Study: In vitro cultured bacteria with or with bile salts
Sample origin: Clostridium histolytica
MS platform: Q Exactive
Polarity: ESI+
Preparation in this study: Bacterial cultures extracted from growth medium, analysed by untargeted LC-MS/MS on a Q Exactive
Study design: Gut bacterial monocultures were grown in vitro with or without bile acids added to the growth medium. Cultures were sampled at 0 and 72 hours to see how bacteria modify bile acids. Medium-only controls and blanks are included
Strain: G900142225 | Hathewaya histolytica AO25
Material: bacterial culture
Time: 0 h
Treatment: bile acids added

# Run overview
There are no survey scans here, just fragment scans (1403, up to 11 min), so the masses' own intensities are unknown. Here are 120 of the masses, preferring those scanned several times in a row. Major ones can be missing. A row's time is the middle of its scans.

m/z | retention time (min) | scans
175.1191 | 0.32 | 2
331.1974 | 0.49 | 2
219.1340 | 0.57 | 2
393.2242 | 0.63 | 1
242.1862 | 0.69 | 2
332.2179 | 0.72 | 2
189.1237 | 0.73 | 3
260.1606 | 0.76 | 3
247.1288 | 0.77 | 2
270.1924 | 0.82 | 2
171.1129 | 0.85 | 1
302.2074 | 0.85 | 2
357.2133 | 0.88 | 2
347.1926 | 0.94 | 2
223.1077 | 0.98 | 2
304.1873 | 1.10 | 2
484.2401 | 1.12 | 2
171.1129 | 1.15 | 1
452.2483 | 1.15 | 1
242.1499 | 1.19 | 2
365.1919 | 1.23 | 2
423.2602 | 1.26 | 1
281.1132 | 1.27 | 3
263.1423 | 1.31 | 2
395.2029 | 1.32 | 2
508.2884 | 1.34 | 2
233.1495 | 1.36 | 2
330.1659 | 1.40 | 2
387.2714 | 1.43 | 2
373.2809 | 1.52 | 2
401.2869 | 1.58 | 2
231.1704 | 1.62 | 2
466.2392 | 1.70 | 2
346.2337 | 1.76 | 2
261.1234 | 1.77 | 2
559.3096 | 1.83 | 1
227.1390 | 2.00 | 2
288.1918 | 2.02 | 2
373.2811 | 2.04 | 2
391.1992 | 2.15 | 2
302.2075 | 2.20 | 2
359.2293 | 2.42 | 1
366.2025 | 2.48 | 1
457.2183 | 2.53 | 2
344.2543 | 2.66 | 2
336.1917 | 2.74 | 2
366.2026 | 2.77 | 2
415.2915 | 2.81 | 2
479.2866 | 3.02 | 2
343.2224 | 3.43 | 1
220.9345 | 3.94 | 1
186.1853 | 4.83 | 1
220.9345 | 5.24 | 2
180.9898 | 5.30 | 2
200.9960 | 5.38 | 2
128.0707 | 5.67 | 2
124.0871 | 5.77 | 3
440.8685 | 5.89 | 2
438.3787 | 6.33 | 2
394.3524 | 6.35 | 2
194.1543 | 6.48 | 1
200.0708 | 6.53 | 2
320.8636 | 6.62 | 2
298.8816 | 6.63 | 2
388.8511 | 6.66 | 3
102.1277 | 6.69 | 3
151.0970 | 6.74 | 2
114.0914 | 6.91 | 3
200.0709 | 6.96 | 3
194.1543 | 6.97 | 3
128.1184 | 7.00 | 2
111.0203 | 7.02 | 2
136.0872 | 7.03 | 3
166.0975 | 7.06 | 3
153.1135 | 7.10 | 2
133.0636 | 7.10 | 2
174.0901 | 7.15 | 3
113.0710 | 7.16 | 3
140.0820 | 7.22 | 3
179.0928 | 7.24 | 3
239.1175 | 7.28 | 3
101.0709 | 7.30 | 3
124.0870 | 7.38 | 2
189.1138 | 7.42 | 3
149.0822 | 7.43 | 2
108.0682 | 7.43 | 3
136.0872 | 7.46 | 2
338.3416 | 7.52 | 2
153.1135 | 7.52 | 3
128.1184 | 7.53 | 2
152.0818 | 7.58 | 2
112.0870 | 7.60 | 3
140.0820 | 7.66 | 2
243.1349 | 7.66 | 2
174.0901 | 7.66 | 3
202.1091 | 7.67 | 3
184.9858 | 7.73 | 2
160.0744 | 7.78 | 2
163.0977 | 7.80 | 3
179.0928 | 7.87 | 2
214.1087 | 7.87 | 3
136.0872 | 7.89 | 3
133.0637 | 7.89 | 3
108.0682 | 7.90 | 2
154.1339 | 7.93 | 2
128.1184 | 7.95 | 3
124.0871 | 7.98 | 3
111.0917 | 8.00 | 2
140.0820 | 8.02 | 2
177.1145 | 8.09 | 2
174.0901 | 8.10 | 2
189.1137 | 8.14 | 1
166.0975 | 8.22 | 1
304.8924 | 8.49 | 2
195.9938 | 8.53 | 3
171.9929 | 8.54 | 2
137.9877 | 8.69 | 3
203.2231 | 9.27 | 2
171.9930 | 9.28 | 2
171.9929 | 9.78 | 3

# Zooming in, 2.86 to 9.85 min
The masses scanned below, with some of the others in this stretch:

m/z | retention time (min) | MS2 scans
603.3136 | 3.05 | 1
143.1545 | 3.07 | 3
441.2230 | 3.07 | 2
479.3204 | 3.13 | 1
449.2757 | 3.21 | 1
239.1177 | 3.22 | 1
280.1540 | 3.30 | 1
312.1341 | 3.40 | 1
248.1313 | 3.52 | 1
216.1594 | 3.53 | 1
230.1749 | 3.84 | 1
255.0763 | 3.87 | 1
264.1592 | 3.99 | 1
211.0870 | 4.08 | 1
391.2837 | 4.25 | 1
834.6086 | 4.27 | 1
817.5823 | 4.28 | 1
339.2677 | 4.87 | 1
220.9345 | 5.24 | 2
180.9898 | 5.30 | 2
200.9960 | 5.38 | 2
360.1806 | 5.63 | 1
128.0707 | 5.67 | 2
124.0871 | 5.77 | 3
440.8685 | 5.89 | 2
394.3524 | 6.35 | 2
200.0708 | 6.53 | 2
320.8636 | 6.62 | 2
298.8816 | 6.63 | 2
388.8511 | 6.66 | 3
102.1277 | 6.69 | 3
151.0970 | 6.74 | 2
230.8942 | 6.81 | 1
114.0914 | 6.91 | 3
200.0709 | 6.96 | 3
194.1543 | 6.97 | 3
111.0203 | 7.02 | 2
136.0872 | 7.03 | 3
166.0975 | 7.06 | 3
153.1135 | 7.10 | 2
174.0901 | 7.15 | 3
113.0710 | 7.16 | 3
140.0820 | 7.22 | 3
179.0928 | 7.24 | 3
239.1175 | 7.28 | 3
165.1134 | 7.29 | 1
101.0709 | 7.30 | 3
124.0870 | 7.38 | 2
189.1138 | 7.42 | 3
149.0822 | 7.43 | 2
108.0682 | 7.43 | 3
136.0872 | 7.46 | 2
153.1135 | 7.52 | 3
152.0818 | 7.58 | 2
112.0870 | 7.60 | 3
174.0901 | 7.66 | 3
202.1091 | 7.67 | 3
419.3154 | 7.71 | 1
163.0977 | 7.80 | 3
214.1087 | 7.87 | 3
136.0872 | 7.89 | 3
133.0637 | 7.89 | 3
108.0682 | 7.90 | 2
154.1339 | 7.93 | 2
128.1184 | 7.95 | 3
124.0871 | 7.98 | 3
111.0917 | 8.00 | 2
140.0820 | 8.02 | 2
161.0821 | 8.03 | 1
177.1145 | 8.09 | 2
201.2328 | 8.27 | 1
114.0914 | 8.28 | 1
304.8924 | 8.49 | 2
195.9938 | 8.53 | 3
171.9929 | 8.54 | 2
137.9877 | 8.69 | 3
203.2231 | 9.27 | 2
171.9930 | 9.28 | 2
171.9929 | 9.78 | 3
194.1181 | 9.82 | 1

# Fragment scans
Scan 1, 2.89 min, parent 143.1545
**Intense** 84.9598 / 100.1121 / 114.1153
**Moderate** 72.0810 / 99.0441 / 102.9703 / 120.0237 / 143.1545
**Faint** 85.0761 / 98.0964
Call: Likely formula C8H18N2 ([M+H]+, ion C8H19N2+). Estimated probability 0.84.
Fragment ions:
- 72.0810 C4H10N+ loss of C4H9N
- 85.0761 C4H9N2+ loss of C4H10
- 98.0964 C6H12N+ loss of C2H7N
- 100.1121 C6H14N+ loss of C2H5N
- 143.1545 C8H19N2+ precursor

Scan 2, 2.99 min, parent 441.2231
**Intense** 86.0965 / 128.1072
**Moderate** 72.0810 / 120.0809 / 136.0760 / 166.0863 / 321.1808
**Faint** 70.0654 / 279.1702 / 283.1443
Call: Likely formula C21H32N2O8 ([M+H]+, ion C21H33N2O8+). Estimated probability 0.87. Class: Carboxylic acids and derivatives.
Possible structures for C21H32N2O8 [M+H]+ (probability):
- CC(C)CC(NC1OC(CO)C(O)C(O)C1O)C(=O)NC(Cc1ccccc1)C(=O)O (in silico) (0.11)
- something else (0.89)
Fragment ions:
- 70.0654 C4H8N+
- 72.0810 C4H10N+
- 86.0965 C5H12N+
- 120.0809 C8H10N+
- 128.1072 C7H14NO+
- 136.0760 C8H10NO+
- 166.0863 C9H12NO2+
- 279.1702 C15H23N2O3+ loss of C6H10O5
- 321.1808 C17H25N2O4+ loss of C4H8O4

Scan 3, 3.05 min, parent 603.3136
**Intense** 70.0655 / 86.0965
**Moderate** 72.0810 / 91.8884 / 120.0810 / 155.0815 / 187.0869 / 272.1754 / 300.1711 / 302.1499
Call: Likely formula C29H42N6O8 ([M+H]+, ion C29H43N6O8+). Estimated probability 0.94. Class: Polypeptides.
Fragment ions:
- 70.0655 C4H8N+
- 72.0810 C4H10N+
- 86.0965 C5H12N+
- 120.0810 C8H10N+
- 155.0815 C7H11N2O2+
- 187.0869 C11H11N2O+
- 272.1754 C16H22N3O+
- 300.1711 C17H22N3O2+
- 302.1499 C16H20N3O3+

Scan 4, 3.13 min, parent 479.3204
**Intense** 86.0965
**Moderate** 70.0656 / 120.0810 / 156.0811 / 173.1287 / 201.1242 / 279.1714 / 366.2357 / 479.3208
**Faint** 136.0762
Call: Likely formula C23H44N4O5 ([M+Na]+, ion C23H44N4NaO5+). Another ion of the same compound would help confirm this. Estimated probability 0.93.
Fragment ions:
- 70.0656 C4H8N+
- 86.0965 C5H12N+
- 120.0810 C8H10N+
- 136.0762 C8H10NO+
- 156.0811 C11H10N+
- 173.1287 C8H17N2O2+
- 201.1242 C9H17N2O3+
- 279.1714 C15H23N2O3+
- 366.2357 C17H33N3NaO4+ loss of C6H11NO
- 479.3208 C23H44N4NaO5+ precursor

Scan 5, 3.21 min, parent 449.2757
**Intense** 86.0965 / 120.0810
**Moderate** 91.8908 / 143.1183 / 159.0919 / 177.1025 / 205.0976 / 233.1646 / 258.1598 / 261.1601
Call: Likely formula C23H36N4O5 ([M+H]+, ion C23H37N4O5+). Estimated probability 0.96. Class: Polypeptides.
Fragment ions:
- 86.0965 C5H12N+
- 120.0810 C8H10N+
- 143.1183 C7H15N2O+
- 159.0919 C10H11N2+
- 177.1025 C10H13N2O+
- 205.0976 C11H13N2O2+
- 233.1646 C14H21N2O+
- 258.1598 C15H20N3O+ loss of C8H17NO4
- 261.1601 C15H21N2O2+ loss of C8H16N2O3

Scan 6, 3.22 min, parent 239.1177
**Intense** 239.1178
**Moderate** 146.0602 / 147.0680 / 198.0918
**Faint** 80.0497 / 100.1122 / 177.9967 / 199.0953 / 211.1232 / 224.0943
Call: The ion is C15H15N2O+. Estimated probability 0.97.
Fragment ions:
- 80.0497 C5H6N+ loss of C10H9NO
- 146.0602 C9H8NO+ loss of C6H7N
- 147.0680 C9H9NO+•
- 198.0918 C13H12NO+ loss of C2H3N
- 211.1232 C14H15N2+ loss of CO
- 224.0943 C14H12N2O+•
- 239.1178 C15H15N2O+ precursor

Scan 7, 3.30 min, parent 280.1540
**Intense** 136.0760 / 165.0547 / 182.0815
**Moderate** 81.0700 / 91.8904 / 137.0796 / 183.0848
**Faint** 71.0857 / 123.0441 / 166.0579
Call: Level 3: C15H21NO4 | [M+H]+ | CCCCCC(=O)NC(Cc1ccc(O)cc1)C(=O)O or isomer.
Fragment ions:
- 71.0857 C5H11+
- 123.0441 C7H7O2+ loss of C8H15NO2
- 136.0760 C8H10NO+ loss of C7H12O3
- 165.0547 C9H9O3+ loss of C6H13NO
- 182.0815 C9H12NO3+ loss of C6H10O

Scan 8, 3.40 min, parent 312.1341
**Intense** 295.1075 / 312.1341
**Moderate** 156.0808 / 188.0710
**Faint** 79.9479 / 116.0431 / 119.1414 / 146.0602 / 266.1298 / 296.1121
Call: Likely formula C17H17N3O3 ([M+H]+, ion C17H18N3O3+). Estimated probability 0.84.
Fragment ions:
- 146.0602 C9H8NO+ loss of C8H10N2O2
- 156.0808 C11H10N+ loss of C6H8N2O3
- 188.0710 C11H10NO2+ loss of C6H8N2O
- 266.1298 C16H16N3O+ loss of CH2O2
- 295.1075 C17H15N2O3+ loss of NH3
- 312.1341 C17H18N3O3+ precursor

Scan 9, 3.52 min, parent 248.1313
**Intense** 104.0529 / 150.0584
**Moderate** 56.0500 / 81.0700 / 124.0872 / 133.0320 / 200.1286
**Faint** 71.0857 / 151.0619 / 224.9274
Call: Formula C11H21NO3S, ion [M+H]+. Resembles Met-C6:0 (CCCCCC(=O)NC(CCSC)C(=O)O) but not peak for peak; possibly an isomer.
Fragment ions:
- 56.0500 C3H6N+ loss of C8H16O3S
- 71.0857 C5H11+ loss of C6H11NO3S
- 81.0700 C6H9+ loss of C5H13NO3S
- 104.0529 C4H10NS+ loss of C7H12O3
- 133.0320 C5H9O2S+ loss of C6H13NO
- 150.0584 C5H12NO2S+ loss of C6H10O
- 200.1286 C10H18NO3+ loss of CH4S

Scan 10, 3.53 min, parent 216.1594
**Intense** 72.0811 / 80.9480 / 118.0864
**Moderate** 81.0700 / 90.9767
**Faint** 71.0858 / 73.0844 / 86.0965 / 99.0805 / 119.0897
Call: Likely formula C11H21NO3 ([M+H]+, ion C11H22NO3+). Estimated probability 0.99. Class: Carboxylic acids and derivatives.
Possible structures for C11H21NO3 [M+H]+ (probability):
- 2-(4-methylpentanoylamino)pentanoic acid, CCCC(NC(=O)CCC(C)C)C(=O)O (0.18)
- something else (0.82)
Fragment ions:
- 71.0858 C5H11+ loss of C6H11NO3
- 72.0811 C4H10N+ loss of C7H12O3
- 81.0700 C6H9+ loss of C5H13NO3
- 86.0965 C5H12N+ loss of C6H10O3
- 99.0805 C6H11O+ loss of C5H11NO2
- 118.0864 C5H12NO2+ loss of C6H10O

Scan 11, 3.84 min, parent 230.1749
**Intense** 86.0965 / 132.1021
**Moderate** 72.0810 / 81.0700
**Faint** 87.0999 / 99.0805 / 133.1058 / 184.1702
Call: Likely formula C12H23NO3 ([M+H]+, ion C12H24NO3+). Estimated probability 0.97. Class: Carboxylic acids and derivatives.
Fragment ions:
- 72.0810 C4H10N+ loss of C8H14O3
- 81.0700 C6H9+ loss of C6H15NO3
- 86.0965 C5H12N+ loss of C7H12O3
- 99.0805 C6H11O+ loss of C6H13NO2
- 132.1021 C6H14NO2+ loss of C6H10O
- 184.1702 C11H22NO+ loss of CH2O2

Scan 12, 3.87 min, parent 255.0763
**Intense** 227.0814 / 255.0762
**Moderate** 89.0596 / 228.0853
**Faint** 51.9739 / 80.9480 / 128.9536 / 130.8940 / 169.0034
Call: Likely formula C14H10N2O3 ([M+H]+, ion C14H11N2O3+). Estimated probability 0.96.
Possible structures for C14H10N2O3 [M+H]+ (probability):
- 9H-Pyrido(3,4-b)indole-3-carboxylic acid, 1-acetyl-, CC(=O)c1nc(C(=O)O)cc2c1[nH]c1ccccc12 (0.29)
- 5-methyl-4-oxo-1H-1,10-phenanthroline-2-carboxylic acid, Cc1cc2cccnc2c2[nH]c(C(=O)O)cc(=O)c12 (0.04)
- something else (0.67)
Fragment ions:
- 227.0814 C13H11N2O2+ loss of CO
- 255.0762 C14H11N2O3+ precursor

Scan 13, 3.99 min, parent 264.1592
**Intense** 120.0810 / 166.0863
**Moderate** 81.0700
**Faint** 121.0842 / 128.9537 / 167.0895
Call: [M+H]+ of Phe-C6:0 (C15H21NO3); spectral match. c1ccccc1CC(NC(=O)CCCCC)C(=O)O Regioisomers cannot be ruled out by MS2.
Fragment ions:
- 120.0810 C8H10N+ phenylalanine immonium
- 166.0863 C9H12NO2+ from *NC(Cc1ccccc1)C(=O)O

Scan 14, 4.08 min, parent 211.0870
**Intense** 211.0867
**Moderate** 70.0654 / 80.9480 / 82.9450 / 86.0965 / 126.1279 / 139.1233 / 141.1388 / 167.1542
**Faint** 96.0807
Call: Small ions: 70.0654 C4H8N+. No confident formula. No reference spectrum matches.

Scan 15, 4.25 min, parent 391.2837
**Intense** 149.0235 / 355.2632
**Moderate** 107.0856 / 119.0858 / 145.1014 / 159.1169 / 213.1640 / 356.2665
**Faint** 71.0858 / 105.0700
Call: [M+H-H2O]+, C24H40O5, CC(CCC(=O)O)C1CCC2C3C(O)CC4CC(O)CCC4(C)C3CC(O)C12C, cholic acid [level 2] No standard was run, so an isomer is possible. Compound class: Lipids and lipid-like molecules > Steroids and steroid derivatives.
Fragment ions:
- 71.0858 C5H11+
- 105.0700 C8H9+
- 107.0856 C8H11+
- 119.0858 C9H11+
- 145.1014 C11H13+
- 149.0235 C8H5O3+
- 159.1169 C12H15+
- 213.1640 C16H21+ loss of C8H18O4
- 355.2632 C24H35O2+ loss of 2 H2O

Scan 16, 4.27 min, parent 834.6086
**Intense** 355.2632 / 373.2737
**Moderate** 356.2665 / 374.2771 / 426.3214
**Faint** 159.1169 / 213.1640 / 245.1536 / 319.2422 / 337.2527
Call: The ion is C48H84NO10+. Estimated probability 0.95.
Fragment ions:
- 213.1640 C16H21+
- 245.1536 C16H21O2+
- 319.2422 C24H31+
- 337.2527 C24H33O+
- 355.2632 C24H35O2+
- 373.2737 C24H37O3+
- 426.3214 C24H44NO5+

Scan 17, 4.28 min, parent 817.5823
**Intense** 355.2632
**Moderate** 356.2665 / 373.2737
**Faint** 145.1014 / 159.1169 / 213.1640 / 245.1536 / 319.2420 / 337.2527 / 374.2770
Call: The ion is C48H81O10+. Estimated probability 1.00. Class: Steroids and steroid derivatives.
Fragment ions:
- 145.1014 C11H13+
- 159.1169 C12H15+
- 213.1640 C16H21+
- 245.1536 C16H21O2+
- 319.2420 C24H31+
- 337.2527 C24H33O+
- 355.2632 C24H35O2+
- 373.2737 C24H37O3+

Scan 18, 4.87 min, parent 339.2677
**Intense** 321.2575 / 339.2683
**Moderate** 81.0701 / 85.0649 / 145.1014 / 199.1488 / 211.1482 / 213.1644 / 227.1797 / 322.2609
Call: Tentative composition C24H35O+. Estimated probability 0.57.
Fragment ions:
- 81.0701 C6H9+
- 85.0649 C5H9O+
- 145.1014 C11H13+ loss of C13H22O
- 199.1488 C15H19+ loss of C9H16O
- 211.1482 C16H19+ loss of C8H16O
- 213.1644 C16H21+ loss of C8H14O
- 227.1797 C17H23+ loss of C7H12O
- 321.2575 C24H33+ loss of H2O
- 339.2683 C24H35O+ precursor

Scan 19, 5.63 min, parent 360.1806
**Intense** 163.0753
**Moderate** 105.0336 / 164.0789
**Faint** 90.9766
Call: The ion is C20H26NO5+. Another ion of the same compound would help confirm this. Estimated probability 0.91.
Fragment ions:
- 105.0336 C7H5O+
- 163.0753 C10H11O2+ loss of C10H15NO3

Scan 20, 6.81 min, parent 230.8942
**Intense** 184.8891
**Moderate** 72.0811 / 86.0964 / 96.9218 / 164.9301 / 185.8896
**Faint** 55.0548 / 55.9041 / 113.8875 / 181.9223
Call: Reads as inorganic or metal-containing ion. This scan alone may not settle the call. Estimated probability 0.78.

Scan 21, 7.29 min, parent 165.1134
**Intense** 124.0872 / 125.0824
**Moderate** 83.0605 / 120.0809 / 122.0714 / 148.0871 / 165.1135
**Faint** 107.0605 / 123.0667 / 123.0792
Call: The ion is C8H13N4+. Estimated probability 1.00.
Fragment ions:
- 83.0605 C4H7N2+ loss of C4H6N2
- 107.0605 C6H7N2+ loss of C2H6N2
- 122.0714 C6H8N3+ loss of C2H5N
- 123.0667 C5H7N4+ loss of C3H6
- 124.0872 C6H10N3+ loss of C2H3N
- 125.0824 C5H9N4+ loss of C3H4
- 148.0871 C8H10N3+ loss of NH3
- 165.1135 C8H13N4+ precursor

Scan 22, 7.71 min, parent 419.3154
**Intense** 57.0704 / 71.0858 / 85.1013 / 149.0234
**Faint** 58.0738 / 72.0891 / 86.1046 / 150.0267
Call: Formula C26H42O4 ([M+H]+), rings plus double bonds: 6. No structure assigned.
Fragment ions:
- 57.0704 C4H9+
- 71.0858 C5H11+
- 85.1013 C6H13+
- 149.0234 C8H5O3+

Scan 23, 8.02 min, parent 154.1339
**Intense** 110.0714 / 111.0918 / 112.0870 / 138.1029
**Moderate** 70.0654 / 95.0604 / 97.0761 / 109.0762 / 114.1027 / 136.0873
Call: Likely formula C8H15N3 ([M+H]+, ion C8H16N3+). Estimated probability 0.84.
Fragment ions:
- 70.0654 C4H8N+ loss of C4H8N2
- 95.0604 C5H7N2+ loss of C3H9N
- 97.0761 C5H9N2+ loss of C3H7N
- 109.0762 C6H9N2+ loss of C2H7N
- 110.0714 C5H8N3+ loss of C3H8
- 111.0918 C6H11N2+ loss of C2H5N
- 112.0870 C5H10N3+ loss of C3H6
- 114.1027 C5H12N3+ loss of C3H4
- 138.1029 C7H12N3+ loss of CH4

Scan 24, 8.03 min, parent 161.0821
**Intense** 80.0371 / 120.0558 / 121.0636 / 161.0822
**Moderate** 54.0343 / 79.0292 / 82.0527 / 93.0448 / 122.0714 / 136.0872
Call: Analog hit: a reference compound | CCc1noc(C2CN=CNC2)n1 | [M+H-H2O]+ | delta -2.0157 | -H2. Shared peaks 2, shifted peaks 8. That gives C8H9N4+. The scaffold is a hypothesis.
Fragment ions:
- 54.0343 C3H4N+ loss of C5H5N3
- 79.0292 C4H3N2+ loss of C4H6N2
- 80.0371 C4H4N2+•
- 93.0448 C5H5N2+ loss of C3H4N2
- 120.0558 C6H6N3+ loss of C2H3N
- 121.0636 C6H7N3+•
- 122.0714 C6H8N3+ loss of C2HN
- 161.0822 C8H9N4+ precursor

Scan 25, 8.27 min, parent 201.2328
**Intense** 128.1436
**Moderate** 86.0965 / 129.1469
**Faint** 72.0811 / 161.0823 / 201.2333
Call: Likely formula C12H28N2 ([M+H]+, ion C12H29N2+). Estimated probability 0.82. Class: Organonitrogen compounds.
Possible structures for C12H28N2 [M+H]+ (probability):
- N,N,N',N'-tetraethylbutane-1,4-diamine, CCN(CC)CCCCN(CC)CC (0.18)
- something else (0.82)
Fragment ions:
- 86.0965 C5H12N+ loss of C7H17N
- 128.1436 C8H18N+ loss of C4H11N
- 201.2333 C12H29N2+ precursor

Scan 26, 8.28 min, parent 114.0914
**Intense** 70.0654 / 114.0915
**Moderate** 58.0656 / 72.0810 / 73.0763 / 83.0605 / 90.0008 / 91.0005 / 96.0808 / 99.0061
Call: The ion is C6H12NO+. Estimated probability 0.99.
Fragment ions:
- 58.0656 C3H8N+ loss of C3H4O
- 70.0654 C4H8N+ loss of C2H4O
- 72.0810 C4H10N+ loss of C2H2O
- 96.0808 C6H10N+ loss of H2O
- 114.0915 C6H12NO+ precursor

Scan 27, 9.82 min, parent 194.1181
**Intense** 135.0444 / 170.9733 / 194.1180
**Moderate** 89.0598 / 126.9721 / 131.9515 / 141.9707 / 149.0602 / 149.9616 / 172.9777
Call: Tentative composition C11H16NO2+. This scan alone may not settle the call.

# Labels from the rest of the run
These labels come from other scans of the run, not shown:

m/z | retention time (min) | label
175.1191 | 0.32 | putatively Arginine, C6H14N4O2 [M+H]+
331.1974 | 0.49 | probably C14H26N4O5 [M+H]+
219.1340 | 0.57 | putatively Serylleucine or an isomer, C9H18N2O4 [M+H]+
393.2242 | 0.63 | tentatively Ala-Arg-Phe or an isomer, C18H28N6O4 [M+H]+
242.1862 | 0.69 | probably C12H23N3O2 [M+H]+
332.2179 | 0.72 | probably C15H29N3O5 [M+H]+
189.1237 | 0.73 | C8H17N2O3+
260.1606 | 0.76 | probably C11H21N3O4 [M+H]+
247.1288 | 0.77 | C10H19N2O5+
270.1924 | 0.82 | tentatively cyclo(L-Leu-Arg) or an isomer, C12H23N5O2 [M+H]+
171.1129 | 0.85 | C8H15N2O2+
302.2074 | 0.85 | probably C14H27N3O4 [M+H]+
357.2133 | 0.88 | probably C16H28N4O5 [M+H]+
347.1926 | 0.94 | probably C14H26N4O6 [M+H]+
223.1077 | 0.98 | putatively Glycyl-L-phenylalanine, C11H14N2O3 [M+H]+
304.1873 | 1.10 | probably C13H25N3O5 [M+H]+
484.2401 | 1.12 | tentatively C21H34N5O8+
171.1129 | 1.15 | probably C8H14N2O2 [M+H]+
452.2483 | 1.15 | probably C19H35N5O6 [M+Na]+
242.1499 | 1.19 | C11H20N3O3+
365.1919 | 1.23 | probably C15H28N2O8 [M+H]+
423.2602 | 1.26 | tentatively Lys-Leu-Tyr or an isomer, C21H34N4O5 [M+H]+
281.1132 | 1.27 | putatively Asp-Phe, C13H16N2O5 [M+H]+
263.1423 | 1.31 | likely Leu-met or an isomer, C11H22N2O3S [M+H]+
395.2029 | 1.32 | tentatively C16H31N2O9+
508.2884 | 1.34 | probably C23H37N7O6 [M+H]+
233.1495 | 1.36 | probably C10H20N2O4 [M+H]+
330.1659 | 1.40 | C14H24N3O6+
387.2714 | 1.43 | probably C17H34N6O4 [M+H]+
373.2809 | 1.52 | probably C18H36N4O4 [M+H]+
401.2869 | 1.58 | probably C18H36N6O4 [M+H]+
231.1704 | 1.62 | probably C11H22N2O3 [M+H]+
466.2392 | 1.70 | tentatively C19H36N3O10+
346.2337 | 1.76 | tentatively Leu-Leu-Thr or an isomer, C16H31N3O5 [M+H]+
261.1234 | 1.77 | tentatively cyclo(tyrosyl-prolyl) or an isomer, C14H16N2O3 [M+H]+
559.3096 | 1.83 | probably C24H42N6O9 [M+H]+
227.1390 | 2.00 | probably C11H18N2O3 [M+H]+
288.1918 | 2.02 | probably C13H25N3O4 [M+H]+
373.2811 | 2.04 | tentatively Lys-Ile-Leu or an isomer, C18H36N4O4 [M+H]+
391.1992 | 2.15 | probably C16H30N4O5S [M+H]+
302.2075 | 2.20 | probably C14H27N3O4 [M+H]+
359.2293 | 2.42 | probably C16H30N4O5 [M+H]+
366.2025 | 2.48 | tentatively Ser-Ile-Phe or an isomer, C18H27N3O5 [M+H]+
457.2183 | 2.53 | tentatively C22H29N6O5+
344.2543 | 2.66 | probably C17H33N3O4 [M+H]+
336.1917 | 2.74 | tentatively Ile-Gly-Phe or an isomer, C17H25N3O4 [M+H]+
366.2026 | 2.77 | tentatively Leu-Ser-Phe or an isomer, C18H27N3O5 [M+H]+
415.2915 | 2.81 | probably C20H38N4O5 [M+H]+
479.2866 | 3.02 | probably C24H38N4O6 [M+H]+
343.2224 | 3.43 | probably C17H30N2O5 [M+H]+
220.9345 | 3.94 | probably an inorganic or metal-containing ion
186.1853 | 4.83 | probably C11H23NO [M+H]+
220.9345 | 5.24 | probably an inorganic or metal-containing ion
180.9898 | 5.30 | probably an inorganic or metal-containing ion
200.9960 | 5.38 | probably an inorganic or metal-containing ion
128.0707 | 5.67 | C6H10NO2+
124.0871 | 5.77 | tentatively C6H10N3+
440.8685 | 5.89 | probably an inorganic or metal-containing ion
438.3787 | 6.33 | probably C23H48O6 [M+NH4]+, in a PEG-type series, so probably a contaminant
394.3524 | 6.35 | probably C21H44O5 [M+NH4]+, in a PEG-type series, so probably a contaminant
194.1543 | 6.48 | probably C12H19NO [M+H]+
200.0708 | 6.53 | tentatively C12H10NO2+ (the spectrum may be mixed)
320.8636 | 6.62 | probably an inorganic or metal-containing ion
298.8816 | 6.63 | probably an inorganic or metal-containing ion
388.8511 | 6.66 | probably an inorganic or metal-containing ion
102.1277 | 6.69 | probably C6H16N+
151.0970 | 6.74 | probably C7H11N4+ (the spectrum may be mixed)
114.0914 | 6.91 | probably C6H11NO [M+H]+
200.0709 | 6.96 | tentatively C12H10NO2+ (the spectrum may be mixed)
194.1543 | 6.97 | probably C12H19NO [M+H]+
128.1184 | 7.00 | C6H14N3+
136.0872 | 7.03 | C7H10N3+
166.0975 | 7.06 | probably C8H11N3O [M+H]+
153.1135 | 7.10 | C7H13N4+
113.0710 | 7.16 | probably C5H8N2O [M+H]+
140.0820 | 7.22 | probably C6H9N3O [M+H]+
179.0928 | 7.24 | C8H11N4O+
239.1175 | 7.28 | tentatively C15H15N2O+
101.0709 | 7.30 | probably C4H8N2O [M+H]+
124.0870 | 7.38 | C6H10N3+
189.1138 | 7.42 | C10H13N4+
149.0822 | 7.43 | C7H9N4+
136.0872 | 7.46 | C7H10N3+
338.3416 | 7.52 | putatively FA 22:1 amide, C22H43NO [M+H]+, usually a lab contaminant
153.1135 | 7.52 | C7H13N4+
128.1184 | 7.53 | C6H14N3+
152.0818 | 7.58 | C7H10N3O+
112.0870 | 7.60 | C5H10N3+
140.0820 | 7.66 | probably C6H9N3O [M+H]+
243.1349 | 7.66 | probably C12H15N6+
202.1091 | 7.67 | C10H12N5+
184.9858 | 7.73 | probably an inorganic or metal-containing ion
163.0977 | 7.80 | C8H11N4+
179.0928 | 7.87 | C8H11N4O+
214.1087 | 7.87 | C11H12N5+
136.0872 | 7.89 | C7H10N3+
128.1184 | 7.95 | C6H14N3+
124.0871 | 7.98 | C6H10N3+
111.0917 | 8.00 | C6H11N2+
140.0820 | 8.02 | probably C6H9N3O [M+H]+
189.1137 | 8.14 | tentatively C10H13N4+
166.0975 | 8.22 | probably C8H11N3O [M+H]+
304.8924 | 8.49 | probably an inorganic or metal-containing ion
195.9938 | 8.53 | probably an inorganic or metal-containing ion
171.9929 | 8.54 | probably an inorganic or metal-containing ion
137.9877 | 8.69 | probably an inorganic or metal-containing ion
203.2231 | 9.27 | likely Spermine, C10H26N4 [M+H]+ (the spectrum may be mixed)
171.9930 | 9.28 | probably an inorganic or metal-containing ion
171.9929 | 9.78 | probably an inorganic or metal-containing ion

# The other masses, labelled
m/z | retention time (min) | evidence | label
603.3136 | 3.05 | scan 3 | probably C29H42N6O8 [M+H]+
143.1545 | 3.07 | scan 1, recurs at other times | probably C8H18N2 [M+H]+ (perhaps background, or a peak's tail)
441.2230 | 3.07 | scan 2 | probably C21H32N2O8 [M+H]+
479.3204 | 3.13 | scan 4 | probably C23H44N4O5 [M+Na]+
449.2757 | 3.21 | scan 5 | probably C23H36N4O5 [M+H]+
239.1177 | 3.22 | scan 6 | C15H15N2O+
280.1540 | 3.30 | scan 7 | tentatively CCCCCC(=O)NC(Cc1ccc(O)cc1)C(=O)O or an isomer, C15H21NO4 [M+H]+
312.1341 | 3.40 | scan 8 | probably C17H17N3O3 [M+H]+
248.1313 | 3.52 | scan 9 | tentatively Met-C6:0 or an isomer, C11H21NO3S [M+H]+
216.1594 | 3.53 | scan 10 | probably C11H21NO3 [M+H]+
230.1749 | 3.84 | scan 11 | probably C12H23NO3 [M+H]+
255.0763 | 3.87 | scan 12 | probably C14H10N2O3 [M+H]+
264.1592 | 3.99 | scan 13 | putatively Phe-C6:0, C15H21NO3 [M+H]+
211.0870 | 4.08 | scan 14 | unassigned
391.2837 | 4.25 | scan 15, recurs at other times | putatively cholic acid, C24H40O5 [M+H-H2O]+ (perhaps background, or a peak's tail)
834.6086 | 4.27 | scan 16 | C48H84NO10+
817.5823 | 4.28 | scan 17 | C48H81O10+
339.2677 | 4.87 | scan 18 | tentatively C24H35O+
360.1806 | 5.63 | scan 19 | probably C20H26NO5+
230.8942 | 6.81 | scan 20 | probably an inorganic or metal-containing ion
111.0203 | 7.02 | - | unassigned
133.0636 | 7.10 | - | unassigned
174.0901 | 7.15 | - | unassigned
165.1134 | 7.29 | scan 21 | C8H13N4+
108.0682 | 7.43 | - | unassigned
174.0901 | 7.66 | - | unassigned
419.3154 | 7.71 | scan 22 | probably C26H42O4 [M+H]+
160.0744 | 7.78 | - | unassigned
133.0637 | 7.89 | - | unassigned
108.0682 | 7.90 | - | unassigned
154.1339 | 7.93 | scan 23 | probably C8H15N3 [M+H]+
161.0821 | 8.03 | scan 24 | C8H9N4+
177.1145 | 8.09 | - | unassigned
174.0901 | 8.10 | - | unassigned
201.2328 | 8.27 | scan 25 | probably C12H28N2 [M+H]+
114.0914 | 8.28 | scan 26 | C6H12NO+
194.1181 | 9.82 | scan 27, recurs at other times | tentatively C11H16NO2+ (perhaps background, or a peak's tail)